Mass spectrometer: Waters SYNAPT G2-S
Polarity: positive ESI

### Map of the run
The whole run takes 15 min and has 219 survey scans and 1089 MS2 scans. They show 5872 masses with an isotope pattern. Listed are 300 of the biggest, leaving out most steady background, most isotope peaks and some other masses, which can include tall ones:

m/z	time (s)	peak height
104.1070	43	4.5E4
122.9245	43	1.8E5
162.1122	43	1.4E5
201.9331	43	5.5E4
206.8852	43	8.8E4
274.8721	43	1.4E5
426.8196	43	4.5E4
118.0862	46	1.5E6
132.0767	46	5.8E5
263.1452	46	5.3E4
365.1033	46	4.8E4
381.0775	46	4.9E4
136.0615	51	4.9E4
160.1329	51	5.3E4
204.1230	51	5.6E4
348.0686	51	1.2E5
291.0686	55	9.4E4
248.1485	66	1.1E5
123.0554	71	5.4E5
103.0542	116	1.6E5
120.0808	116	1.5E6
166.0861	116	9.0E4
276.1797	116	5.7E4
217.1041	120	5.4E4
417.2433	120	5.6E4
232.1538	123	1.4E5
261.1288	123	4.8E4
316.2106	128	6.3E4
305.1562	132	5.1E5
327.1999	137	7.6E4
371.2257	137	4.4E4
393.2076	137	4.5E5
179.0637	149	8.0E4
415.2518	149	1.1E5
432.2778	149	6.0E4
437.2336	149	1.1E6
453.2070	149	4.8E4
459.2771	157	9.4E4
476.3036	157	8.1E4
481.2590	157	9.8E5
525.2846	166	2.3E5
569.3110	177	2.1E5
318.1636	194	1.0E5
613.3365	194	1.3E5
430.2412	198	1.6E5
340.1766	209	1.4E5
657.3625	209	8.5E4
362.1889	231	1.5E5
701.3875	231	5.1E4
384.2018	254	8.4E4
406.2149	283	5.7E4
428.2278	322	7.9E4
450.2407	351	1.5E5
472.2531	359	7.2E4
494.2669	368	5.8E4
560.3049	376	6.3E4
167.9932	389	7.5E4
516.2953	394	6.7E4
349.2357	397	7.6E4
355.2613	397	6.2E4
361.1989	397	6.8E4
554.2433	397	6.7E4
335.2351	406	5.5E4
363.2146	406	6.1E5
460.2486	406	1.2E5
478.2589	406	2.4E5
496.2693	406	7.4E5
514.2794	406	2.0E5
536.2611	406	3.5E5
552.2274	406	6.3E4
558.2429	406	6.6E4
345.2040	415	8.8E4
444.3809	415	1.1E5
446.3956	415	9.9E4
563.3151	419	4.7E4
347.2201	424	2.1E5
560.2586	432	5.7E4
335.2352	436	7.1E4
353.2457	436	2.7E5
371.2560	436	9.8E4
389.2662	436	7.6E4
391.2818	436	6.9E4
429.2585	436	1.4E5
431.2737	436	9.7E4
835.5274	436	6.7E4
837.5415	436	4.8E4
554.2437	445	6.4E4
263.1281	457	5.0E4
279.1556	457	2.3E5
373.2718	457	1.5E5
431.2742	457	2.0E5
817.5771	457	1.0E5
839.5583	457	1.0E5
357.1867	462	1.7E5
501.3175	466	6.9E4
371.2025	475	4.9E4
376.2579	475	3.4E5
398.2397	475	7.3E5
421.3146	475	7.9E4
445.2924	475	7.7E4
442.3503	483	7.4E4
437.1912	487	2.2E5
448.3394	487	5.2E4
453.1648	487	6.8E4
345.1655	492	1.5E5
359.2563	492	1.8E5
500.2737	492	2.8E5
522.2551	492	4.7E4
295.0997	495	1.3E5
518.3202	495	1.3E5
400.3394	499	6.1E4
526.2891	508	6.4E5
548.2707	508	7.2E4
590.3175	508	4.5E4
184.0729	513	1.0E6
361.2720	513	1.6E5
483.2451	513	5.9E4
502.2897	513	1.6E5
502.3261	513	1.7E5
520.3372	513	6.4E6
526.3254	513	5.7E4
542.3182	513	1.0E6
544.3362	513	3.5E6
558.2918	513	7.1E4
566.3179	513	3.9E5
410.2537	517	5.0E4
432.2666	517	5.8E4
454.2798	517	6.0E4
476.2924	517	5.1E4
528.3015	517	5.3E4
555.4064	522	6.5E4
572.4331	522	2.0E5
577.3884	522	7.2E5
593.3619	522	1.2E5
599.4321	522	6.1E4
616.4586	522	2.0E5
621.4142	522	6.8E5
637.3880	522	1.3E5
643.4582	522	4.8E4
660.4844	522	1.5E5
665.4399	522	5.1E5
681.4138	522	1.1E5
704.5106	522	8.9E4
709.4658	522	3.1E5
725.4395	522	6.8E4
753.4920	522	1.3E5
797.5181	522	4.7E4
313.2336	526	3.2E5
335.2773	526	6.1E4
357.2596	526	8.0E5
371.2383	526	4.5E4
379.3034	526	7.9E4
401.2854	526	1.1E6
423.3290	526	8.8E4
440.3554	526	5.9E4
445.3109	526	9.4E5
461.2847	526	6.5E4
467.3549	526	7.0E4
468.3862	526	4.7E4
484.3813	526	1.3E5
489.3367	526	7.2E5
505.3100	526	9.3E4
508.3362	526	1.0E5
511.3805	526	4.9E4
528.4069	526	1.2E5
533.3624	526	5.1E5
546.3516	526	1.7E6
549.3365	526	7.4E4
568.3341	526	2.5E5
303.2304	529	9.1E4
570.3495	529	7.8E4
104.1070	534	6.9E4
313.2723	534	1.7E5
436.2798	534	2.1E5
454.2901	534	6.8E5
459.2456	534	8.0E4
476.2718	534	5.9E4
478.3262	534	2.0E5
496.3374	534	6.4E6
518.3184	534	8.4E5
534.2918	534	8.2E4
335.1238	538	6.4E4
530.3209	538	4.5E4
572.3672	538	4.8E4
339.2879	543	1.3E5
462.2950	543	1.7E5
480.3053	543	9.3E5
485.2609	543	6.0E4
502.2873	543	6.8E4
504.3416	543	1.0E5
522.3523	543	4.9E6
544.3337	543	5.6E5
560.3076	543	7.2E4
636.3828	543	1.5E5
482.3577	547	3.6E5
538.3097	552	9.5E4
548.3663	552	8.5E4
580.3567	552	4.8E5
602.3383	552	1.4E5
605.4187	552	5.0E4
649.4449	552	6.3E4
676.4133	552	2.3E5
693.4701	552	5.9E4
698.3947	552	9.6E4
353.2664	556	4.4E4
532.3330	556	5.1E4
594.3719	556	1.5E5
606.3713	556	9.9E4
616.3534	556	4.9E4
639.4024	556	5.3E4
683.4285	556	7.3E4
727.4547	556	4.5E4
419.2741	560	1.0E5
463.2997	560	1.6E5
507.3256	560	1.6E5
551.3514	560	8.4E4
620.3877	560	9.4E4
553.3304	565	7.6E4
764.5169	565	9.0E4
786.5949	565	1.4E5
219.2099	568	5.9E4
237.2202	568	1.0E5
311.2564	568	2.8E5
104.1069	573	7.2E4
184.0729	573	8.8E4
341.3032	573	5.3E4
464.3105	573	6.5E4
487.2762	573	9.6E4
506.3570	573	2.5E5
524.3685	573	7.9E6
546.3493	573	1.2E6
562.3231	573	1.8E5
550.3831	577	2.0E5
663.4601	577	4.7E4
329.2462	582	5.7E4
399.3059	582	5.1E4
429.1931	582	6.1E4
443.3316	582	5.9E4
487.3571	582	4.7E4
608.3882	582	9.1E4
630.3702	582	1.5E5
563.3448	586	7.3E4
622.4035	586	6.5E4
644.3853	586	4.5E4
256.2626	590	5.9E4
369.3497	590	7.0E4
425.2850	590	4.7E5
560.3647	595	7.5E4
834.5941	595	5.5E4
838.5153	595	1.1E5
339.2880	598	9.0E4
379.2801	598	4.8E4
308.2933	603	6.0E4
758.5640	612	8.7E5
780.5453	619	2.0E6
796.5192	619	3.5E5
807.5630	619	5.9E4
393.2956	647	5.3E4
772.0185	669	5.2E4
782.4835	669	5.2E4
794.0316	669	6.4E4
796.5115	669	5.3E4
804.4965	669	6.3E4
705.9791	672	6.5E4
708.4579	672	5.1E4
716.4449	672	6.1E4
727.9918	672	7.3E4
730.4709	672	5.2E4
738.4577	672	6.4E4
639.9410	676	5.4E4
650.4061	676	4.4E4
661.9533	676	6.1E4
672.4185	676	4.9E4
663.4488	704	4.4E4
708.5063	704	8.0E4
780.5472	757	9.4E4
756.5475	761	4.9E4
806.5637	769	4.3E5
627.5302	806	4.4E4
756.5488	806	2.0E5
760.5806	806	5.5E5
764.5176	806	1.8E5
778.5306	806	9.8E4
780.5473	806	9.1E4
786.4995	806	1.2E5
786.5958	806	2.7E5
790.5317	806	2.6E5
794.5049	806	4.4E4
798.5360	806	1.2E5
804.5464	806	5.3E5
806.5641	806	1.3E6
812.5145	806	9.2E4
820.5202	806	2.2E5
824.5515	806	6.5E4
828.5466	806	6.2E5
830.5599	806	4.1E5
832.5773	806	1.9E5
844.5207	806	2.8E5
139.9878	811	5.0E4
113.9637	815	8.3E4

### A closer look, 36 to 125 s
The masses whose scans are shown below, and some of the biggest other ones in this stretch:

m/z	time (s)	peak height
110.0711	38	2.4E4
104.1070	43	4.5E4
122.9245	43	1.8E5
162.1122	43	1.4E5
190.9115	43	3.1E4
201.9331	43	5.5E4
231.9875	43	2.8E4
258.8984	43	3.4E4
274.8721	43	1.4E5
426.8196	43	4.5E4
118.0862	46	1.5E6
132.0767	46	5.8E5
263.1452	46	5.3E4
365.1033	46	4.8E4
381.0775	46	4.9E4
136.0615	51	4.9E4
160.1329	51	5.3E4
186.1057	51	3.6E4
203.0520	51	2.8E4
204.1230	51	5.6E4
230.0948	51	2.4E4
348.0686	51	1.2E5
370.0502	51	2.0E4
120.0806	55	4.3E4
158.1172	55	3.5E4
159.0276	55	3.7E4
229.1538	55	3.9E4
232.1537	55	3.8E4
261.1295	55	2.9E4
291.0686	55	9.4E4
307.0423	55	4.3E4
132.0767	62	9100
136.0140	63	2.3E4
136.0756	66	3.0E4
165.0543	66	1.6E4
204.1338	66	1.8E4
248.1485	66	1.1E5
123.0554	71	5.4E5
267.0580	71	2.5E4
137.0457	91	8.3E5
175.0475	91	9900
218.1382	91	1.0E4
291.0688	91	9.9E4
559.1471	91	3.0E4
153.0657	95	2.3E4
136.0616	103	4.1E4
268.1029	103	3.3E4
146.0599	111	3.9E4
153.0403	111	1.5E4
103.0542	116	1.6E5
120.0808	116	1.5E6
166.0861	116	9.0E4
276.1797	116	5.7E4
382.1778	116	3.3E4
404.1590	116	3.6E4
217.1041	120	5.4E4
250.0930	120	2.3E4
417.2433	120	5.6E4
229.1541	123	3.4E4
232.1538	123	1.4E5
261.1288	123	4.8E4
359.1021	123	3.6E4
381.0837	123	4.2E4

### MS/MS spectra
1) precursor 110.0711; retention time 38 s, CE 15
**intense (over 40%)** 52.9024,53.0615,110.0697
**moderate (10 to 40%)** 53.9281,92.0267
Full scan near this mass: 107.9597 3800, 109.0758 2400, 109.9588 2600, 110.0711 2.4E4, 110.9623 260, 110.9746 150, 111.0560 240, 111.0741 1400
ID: Tentative composition C5H8N3+. This scan alone may not settle the call. Much of the strong signal is not assigned to this ion.

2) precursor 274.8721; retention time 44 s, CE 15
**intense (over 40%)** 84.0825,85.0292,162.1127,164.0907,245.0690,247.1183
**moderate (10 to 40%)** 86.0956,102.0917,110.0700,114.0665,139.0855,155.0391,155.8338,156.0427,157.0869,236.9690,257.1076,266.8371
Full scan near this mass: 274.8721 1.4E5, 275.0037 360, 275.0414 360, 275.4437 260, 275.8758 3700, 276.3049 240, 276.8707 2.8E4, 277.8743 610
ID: Unassigned.

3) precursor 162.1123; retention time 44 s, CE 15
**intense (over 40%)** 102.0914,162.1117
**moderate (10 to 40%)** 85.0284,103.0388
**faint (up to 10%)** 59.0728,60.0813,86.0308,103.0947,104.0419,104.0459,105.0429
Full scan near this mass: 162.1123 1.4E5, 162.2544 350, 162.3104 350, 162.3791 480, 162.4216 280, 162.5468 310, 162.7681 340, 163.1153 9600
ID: Composition C7H16NO3+; not identified further. Confidence 1.00.
Fragment ions:
162.1117 C7H16NO3+ precursor
103.0388 C4H7O3+ loss of C3H9N
102.0914 C5H12NO+ loss of C2H4O2
85.0284 C4H5O2+

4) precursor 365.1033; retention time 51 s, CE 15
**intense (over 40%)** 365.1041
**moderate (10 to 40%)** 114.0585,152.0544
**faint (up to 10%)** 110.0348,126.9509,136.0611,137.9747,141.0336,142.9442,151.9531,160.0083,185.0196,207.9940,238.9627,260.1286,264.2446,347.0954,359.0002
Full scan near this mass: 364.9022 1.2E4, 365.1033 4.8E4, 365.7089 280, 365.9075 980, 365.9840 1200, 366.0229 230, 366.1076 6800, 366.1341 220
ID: Tentative composition C12H22NaO11+. This scan alone may not settle the call.

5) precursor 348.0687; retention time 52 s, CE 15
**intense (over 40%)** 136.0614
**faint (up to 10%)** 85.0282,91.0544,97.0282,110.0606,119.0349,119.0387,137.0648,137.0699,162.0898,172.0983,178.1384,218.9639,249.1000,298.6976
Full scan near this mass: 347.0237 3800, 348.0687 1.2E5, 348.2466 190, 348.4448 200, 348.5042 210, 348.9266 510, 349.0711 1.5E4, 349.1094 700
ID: Likely formula C10H14N5O7P ([M+H]+, ion C10H15N5O7P+). Confidence 0.90. Likely class: Purine nucleotides.
Ranked candidates for C10H14N5O7P [M+H]+:
0.21 2'-Adenylic acid, Nc1ncnc2c1ncn2C1OC(CO)C(O)C1OP(=O)(O)O
0.07 3'-AMP, Nc1ncnc2c1ncn2C1OC(CO)C(OP(=O)(O)O)C1O
0.03 adenosine 5'-monophosphate, Nc1ncnc2c1ncn2C1OC(COP(=O)(O)O)C(O)C1O
0.69 something else
Fragment ions:
136.0614 C5H6N5+
119.0349 C5H3N4+
91.0544 C7H7+

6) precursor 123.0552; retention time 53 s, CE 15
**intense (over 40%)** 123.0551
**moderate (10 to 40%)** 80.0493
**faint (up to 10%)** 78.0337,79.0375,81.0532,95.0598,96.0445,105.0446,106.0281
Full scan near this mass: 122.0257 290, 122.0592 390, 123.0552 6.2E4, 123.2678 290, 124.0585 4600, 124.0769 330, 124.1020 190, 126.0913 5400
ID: C6H6N2O, seen as [M+H]+; assigned to Nicotinamide, NC(=O)c1cccnc1. Confidence 0.91. Likely class: Pyridines and derivatives.
Ranked candidates for C6H6N2O [M+H]+:
0.91 Nicotinamide, NC(=O)c1cccnc1
0.09 something else
Fragment ions:
123.0551 C6H7N2O+ precursor
106.0281 C6H4NO+ loss of NH3
105.0446 C6H5N2+ loss of H2O
96.0445 C5H6NO+ loss of HCN
80.0493 C5H6N+ loss of HNCO
78.0337 C5H4N+ loss of CH3NO

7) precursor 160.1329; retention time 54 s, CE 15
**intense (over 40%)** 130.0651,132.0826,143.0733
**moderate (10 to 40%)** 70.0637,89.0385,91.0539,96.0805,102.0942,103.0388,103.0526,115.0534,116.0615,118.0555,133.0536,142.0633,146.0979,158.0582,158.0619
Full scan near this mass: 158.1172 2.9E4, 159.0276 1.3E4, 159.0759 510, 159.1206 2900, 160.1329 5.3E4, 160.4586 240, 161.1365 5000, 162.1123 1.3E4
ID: No confident match or formula.

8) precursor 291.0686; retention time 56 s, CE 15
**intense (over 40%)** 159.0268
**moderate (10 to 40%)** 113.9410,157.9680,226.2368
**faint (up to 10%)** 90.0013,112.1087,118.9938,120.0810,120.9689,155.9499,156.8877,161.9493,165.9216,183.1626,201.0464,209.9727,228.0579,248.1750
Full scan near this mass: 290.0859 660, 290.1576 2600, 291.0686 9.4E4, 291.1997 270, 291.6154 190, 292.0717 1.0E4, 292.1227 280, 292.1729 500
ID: [M+Na]+ of C10H12N4O5, probably Inosine, O=c1nc[nH]c2c1ncn2C1OC(CO)C(O)C1O. This scan alone may not settle the call. Confidence 0.87.
Ranked candidates for C10H12N4O5 [M+Na]+:
0.87 Inosine, O=c1nc[nH]c2c1ncn2C1OC(CO)C(O)C1O
0.13 something else

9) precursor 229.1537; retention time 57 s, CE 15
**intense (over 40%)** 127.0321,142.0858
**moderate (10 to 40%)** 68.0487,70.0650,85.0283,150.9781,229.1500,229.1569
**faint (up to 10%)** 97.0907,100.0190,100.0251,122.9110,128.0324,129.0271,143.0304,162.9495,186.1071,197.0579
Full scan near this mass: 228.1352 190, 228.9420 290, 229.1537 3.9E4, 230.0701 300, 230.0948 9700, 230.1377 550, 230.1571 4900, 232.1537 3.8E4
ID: Tentative composition C11H21N2O3+. This spectrum alone may not be enough to confirm it. Confidence 0.73.
Fragment ions:
229.1569 C11H21N2O3+ precursor
142.0858 C7H12NO2+ loss of C4H9NO
85.0283 C4H5O2+
70.0650 C4H8N+
68.0487 C4H6N+

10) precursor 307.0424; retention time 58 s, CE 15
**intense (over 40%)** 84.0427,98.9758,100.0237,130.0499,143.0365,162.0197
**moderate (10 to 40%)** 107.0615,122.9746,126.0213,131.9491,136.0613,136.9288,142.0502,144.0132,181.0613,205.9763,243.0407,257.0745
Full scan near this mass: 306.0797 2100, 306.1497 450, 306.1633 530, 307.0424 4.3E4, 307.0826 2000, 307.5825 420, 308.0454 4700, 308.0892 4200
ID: Comes out with scan 8, and together they fit one molecule, C10H12N4O5, as [M+Na]+ there and [M+K]+ here. Without that clue: Unknown.

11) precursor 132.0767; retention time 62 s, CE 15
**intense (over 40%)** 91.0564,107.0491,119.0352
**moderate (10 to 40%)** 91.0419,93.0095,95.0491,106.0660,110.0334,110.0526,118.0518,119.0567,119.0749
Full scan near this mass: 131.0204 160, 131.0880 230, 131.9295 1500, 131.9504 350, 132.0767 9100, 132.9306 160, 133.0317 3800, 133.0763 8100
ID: Not annotated.

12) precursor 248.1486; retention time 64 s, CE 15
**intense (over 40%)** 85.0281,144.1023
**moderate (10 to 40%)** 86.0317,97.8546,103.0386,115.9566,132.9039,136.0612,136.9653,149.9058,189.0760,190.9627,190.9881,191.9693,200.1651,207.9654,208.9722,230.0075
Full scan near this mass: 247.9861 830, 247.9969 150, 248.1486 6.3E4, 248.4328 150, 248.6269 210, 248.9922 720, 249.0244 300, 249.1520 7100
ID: acylcarnitine; CAR 4:0;O; C11H21NO5; [M+H]+.
Fragment ions:
189.0760 C8H13O5+ loss of C3H9N
144.1023 C7H14NO2+
136.0612 C4H10NO4+
103.0386 C4H7O3+
85.0281 C4H5O2+

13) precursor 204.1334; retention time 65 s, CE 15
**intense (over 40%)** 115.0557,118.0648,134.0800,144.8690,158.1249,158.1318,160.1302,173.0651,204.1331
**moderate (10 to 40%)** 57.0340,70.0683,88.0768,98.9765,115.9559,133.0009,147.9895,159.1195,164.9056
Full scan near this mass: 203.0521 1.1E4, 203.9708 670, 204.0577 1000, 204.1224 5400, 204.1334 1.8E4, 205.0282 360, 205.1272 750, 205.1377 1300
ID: Tentative composition C8H18N3O3+. This spectrum alone may not be enough to confirm it. Much of the strong signal is not assigned to this ion.

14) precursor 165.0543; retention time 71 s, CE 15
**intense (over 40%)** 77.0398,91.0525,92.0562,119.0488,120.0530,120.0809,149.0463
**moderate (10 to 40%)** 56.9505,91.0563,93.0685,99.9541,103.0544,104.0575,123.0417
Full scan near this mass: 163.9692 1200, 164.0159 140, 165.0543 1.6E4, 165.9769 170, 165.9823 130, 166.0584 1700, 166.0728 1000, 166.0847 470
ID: Precursor loses CH2O2 to 119.0488.

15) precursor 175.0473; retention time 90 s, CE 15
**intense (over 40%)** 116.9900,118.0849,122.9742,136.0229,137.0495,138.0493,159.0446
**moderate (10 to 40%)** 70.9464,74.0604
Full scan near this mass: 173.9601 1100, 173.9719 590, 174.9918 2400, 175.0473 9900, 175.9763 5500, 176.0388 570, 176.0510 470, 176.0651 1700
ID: Tentative composition C7H8N2NaO2+. This ion alone may not settle the call. Much of the strong signal is not assigned to this ion.

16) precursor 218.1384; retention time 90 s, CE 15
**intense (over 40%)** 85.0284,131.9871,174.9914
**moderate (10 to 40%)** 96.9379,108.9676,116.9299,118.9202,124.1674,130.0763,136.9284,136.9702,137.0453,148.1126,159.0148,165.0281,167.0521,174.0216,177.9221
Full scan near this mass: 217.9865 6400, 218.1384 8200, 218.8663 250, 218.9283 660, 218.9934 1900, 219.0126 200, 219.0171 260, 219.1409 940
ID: Tentative composition C10H20NO4+. This scan alone may not settle the call. Much of the strong signal is not assigned to this ion. The spectrum may be mixed.

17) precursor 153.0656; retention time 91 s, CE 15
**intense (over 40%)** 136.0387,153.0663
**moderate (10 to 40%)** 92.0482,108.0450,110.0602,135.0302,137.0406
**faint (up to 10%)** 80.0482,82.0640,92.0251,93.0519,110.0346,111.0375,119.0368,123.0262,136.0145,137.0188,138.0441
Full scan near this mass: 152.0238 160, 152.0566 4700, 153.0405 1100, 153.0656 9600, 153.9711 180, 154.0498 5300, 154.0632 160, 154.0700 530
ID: Likely formula C7H8N2O2 ([M+H]+, ion C7H9N2O2+). This scan alone may not settle the call. Confidence 0.76.
Ranked candidates for C7H8N2O2 [M+H]+:
0.06 N1-Methyl-4-pyridone-3-carboxamide, Cn1ccc(=O)c(C(N)=O)c1
0.04 N1-Methyl-2-pyridone-5-carboxamide, Cn1cc(C(N)=O)ccc1=O
0.04 NC(=O)C1=CC=CC1=C(N)O
0.86 something else
Fragment ions:
153.0663 C7H9N2O2+ precursor
136.0387 C7H6NO2+ loss of NH3
110.0602 C6H8NO+ loss of HNCO
108.0450 C6H6NO+ loss of CH3NO

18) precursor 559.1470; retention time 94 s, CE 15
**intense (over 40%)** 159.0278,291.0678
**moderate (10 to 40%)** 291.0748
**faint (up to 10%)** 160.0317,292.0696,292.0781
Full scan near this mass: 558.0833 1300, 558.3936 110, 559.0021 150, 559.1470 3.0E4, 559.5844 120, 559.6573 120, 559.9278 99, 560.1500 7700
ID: Composition C20H24N8NaO10+; not identified further. Confidence 0.99. Likely class: Purine nucleosides.

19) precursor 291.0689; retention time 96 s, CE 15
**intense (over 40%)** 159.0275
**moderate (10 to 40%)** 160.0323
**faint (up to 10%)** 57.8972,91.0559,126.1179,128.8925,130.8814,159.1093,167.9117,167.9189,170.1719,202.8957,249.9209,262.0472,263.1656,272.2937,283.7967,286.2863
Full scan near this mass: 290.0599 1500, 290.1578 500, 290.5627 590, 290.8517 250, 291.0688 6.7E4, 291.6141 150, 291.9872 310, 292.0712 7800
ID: [M+Na]+ of C10H12N4O5, probably Inosine, O=c1nc[nH]c2c1ncn2C1OC(CO)C(O)C1O. Confidence 0.85. Likely class: Purine nucleosides. This ion alone may not settle the call.
Fragment ions:
159.0275 C5H4N4NaO+

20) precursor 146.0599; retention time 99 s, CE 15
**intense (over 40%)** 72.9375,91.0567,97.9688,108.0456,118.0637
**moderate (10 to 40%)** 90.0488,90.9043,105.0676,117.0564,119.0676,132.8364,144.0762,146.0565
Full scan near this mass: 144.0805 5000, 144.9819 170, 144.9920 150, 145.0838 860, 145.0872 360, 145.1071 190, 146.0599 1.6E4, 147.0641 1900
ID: Composition C9H8NO+; not identified further. This scan alone may not settle the call. Much of the strong signal is not assigned to this ion.

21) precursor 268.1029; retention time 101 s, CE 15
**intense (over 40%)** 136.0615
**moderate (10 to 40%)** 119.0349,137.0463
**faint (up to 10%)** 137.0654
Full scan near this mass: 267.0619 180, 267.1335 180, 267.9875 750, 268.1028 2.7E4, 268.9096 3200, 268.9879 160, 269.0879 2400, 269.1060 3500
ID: C10H13N5O4, seen as [M+H]+; assigned to Adenosine, Nc1ncnc2c1ncn2C1OC(CO)C(O)C1O. Confidence 0.92. Likely class: Purine nucleosides.
Ranked candidates for C10H13N5O4 [M+H]+:
0.92 Adenosine, Nc1ncnc2c1ncn2C1OC(CO)C(O)C1O
0.08 something else
Fragment ions:
137.0463 C5H5N4O+
136.0615 C5H6N5+ protonated adenine
119.0349 C5H3N4+

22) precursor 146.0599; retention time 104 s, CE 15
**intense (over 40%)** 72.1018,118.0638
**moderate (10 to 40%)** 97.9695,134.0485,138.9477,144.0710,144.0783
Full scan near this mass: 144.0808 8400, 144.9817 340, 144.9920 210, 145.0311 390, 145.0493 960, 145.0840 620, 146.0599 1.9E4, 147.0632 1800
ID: Composition C9H8NO+; not identified further. This scan alone may not settle the call.

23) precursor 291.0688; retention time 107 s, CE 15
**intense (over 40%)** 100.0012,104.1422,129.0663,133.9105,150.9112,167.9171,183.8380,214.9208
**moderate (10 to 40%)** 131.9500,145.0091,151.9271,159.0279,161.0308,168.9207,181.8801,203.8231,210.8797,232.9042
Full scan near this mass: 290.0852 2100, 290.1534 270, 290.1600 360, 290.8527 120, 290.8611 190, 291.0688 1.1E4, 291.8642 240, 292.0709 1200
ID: Composition C10H12N4NaO5+; not identified further. This scan alone may not settle the call. Much of the strong signal is not assigned to this ion.

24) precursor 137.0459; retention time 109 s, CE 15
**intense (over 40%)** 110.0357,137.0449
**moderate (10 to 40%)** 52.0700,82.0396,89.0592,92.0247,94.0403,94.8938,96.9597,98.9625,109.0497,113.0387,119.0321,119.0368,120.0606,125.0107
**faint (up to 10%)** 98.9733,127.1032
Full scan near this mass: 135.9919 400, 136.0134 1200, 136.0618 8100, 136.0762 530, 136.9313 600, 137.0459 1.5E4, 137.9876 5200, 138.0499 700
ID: Precursor loses H2O to 119.0368, HCN to 110.0357, HNCO to 94.0403, CH3NO to 92.0247.

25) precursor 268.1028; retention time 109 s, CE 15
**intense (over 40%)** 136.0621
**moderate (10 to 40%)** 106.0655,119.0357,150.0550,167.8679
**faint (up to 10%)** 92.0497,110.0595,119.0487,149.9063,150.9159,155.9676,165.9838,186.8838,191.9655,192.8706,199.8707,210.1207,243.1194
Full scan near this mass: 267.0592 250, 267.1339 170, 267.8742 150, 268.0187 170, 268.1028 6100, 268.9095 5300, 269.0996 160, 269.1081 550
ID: [M+H]+ of C10H13N5O4; a weak lead is Adenosine, Nc1ncnc2c1ncn2C1OC(CO)C(O)C1O or something close to it. Confidence 0.58. Likely class: Purine nucleosides.
Ranked candidates for C10H13N5O4 [M+H]+:
0.11 Adenosine, Nc1ncnc2c1ncn2C1OC(CO)C(O)C1O
0.04 2-(hydroxymethyl)-5-(2-imino-1H-purin-9-yl)oxolane-3,4-diol, N=c1nc2c(c[nH]1)ncn2C1OC(CO)C(O)C1O
0.85 something else
Fragment ions:
150.0550 C8H8NO2+
136.0621 C5H6N5+
119.0357 C5H3N4+
110.0595 C6H8NO+
106.0655 C7H8N+
92.0497 C6H6N+

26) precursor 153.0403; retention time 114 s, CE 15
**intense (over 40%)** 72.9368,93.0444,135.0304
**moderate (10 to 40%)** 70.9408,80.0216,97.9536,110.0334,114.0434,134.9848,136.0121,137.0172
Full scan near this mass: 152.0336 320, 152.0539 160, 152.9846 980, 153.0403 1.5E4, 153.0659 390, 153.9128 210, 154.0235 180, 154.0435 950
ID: Likely formula C5H4N4O2 ([M+H]+, ion C5H5N4O2+). Much of the strong signal is not assigned to this ion.

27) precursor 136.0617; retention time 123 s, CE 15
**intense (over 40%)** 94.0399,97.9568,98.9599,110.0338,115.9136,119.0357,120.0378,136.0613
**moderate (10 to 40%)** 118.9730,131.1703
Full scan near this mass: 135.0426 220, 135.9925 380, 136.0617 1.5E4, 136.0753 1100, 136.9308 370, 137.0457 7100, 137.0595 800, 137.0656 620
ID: This mass peaks at the same time as that of scan 21, which has this ion among its fragments, so it may be a piece formed before the scan. Without that clue: Composition C5H6N5+; not identified further. This scan alone may not settle the call. Much of the strong signal is not assigned to this ion.

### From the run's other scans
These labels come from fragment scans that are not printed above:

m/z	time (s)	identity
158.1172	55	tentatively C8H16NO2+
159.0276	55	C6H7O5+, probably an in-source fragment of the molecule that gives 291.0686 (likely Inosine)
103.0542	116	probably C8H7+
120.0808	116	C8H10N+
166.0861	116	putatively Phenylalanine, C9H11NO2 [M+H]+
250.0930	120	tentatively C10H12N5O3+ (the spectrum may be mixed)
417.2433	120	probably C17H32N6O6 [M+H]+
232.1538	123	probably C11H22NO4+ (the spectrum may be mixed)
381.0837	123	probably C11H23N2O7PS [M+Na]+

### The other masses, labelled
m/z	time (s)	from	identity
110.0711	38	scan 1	tentatively C5H8N3+ (the spectrum may be mixed)
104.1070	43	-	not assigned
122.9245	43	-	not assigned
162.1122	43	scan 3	C7H16NO3+
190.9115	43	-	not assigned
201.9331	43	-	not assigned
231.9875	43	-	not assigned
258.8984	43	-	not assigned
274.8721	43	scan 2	not assigned
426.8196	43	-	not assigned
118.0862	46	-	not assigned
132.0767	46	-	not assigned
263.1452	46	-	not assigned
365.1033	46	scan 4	tentatively C12H22NaO11+
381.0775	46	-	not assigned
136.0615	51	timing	probably an in-source fragment of the molecule that gives 348.0686 (C10H14N5O7P)
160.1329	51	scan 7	not assigned
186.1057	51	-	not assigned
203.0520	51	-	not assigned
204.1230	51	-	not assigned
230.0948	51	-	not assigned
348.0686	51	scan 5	probably C10H14N5O7P [M+H]+
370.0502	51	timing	probably [M+Na]+ of the molecule that gives 348.0686 (C10H14N5O7P)
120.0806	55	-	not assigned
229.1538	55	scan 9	tentatively C11H21N2O3+
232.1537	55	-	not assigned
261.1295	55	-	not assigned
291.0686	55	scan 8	likely Inosine, C10H12N4O5 [M+Na]+
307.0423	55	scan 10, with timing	probably [M+K]+ of the molecule that gives 291.0686 (likely Inosine)
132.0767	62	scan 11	not assigned
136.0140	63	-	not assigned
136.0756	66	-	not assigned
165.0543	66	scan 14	not assigned
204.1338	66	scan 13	tentatively C8H18N3O3+ (the spectrum may be mixed)
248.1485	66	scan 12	CAR 4:0;O, C11H21NO5 [M+H]+
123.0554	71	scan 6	Nicotinamide, C6H6N2O [M+H]+
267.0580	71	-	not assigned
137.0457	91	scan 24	not assigned
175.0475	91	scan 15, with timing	probably [M+Na]+ of the molecule that gives 153.0657 (C7H8N2O2)
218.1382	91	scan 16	tentatively C10H20NO4+ (the spectrum may be mixed)
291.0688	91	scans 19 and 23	likely Inosine, C10H12N4O5 [M+Na]+
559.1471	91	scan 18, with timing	probably [2M+Na]+ of the molecule that gives 291.0688 (likely Inosine)
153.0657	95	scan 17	probably C7H8N2O2 [M+H]+
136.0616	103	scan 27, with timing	C5H6N5+, probably an in-source fragment of the molecule that gives 268.1029 (Adenosine)
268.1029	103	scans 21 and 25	Adenosine, C10H13N5O4 [M+H]+
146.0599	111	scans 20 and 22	probably C9H8NO+ (the spectrum may be mixed)
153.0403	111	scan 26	probably C5H4N4O2 [M+H]+ (the spectrum may be mixed)
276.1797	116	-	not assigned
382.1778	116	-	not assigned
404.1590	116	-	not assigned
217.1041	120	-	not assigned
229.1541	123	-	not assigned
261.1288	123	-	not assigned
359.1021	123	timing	probably [M+H]+ of the molecule that gives 381.0837 (C11H23N2O7PS)

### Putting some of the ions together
- At 51 s, 3 masses probably come from one molecule, C10H14N5O7P: 348.0686 [M+H]+, 370.0502 [M+Na]+ and 136.0615 fragment.
- At 55 s, 3 masses probably come from one molecule, likely Inosine (C10H12N4O5): 291.0686 [M+Na]+, 307.0423 [M+K]+ and 159.0276 fragment.
- At 91 s, 2 masses probably come from one molecule, likely Inosine (C10H12N4O5): 291.0688 [M+Na]+ and 559.1471 [2M+Na]+.
- At 95 s, 2 masses probably come from one molecule, C7H8N2O2: 153.0657 [M+H]+ and 175.0475 [M+Na]+.
- At 103 s, 2 masses probably come from one molecule, Adenosine (C10H13N5O4): 268.1029 [M+H]+ and 136.0616 fragment.
- At 123 s, 2 masses probably come from one molecule, C11H23N2O7PS: 381.0837 [M+Na]+ and 359.1021 [M+H]+.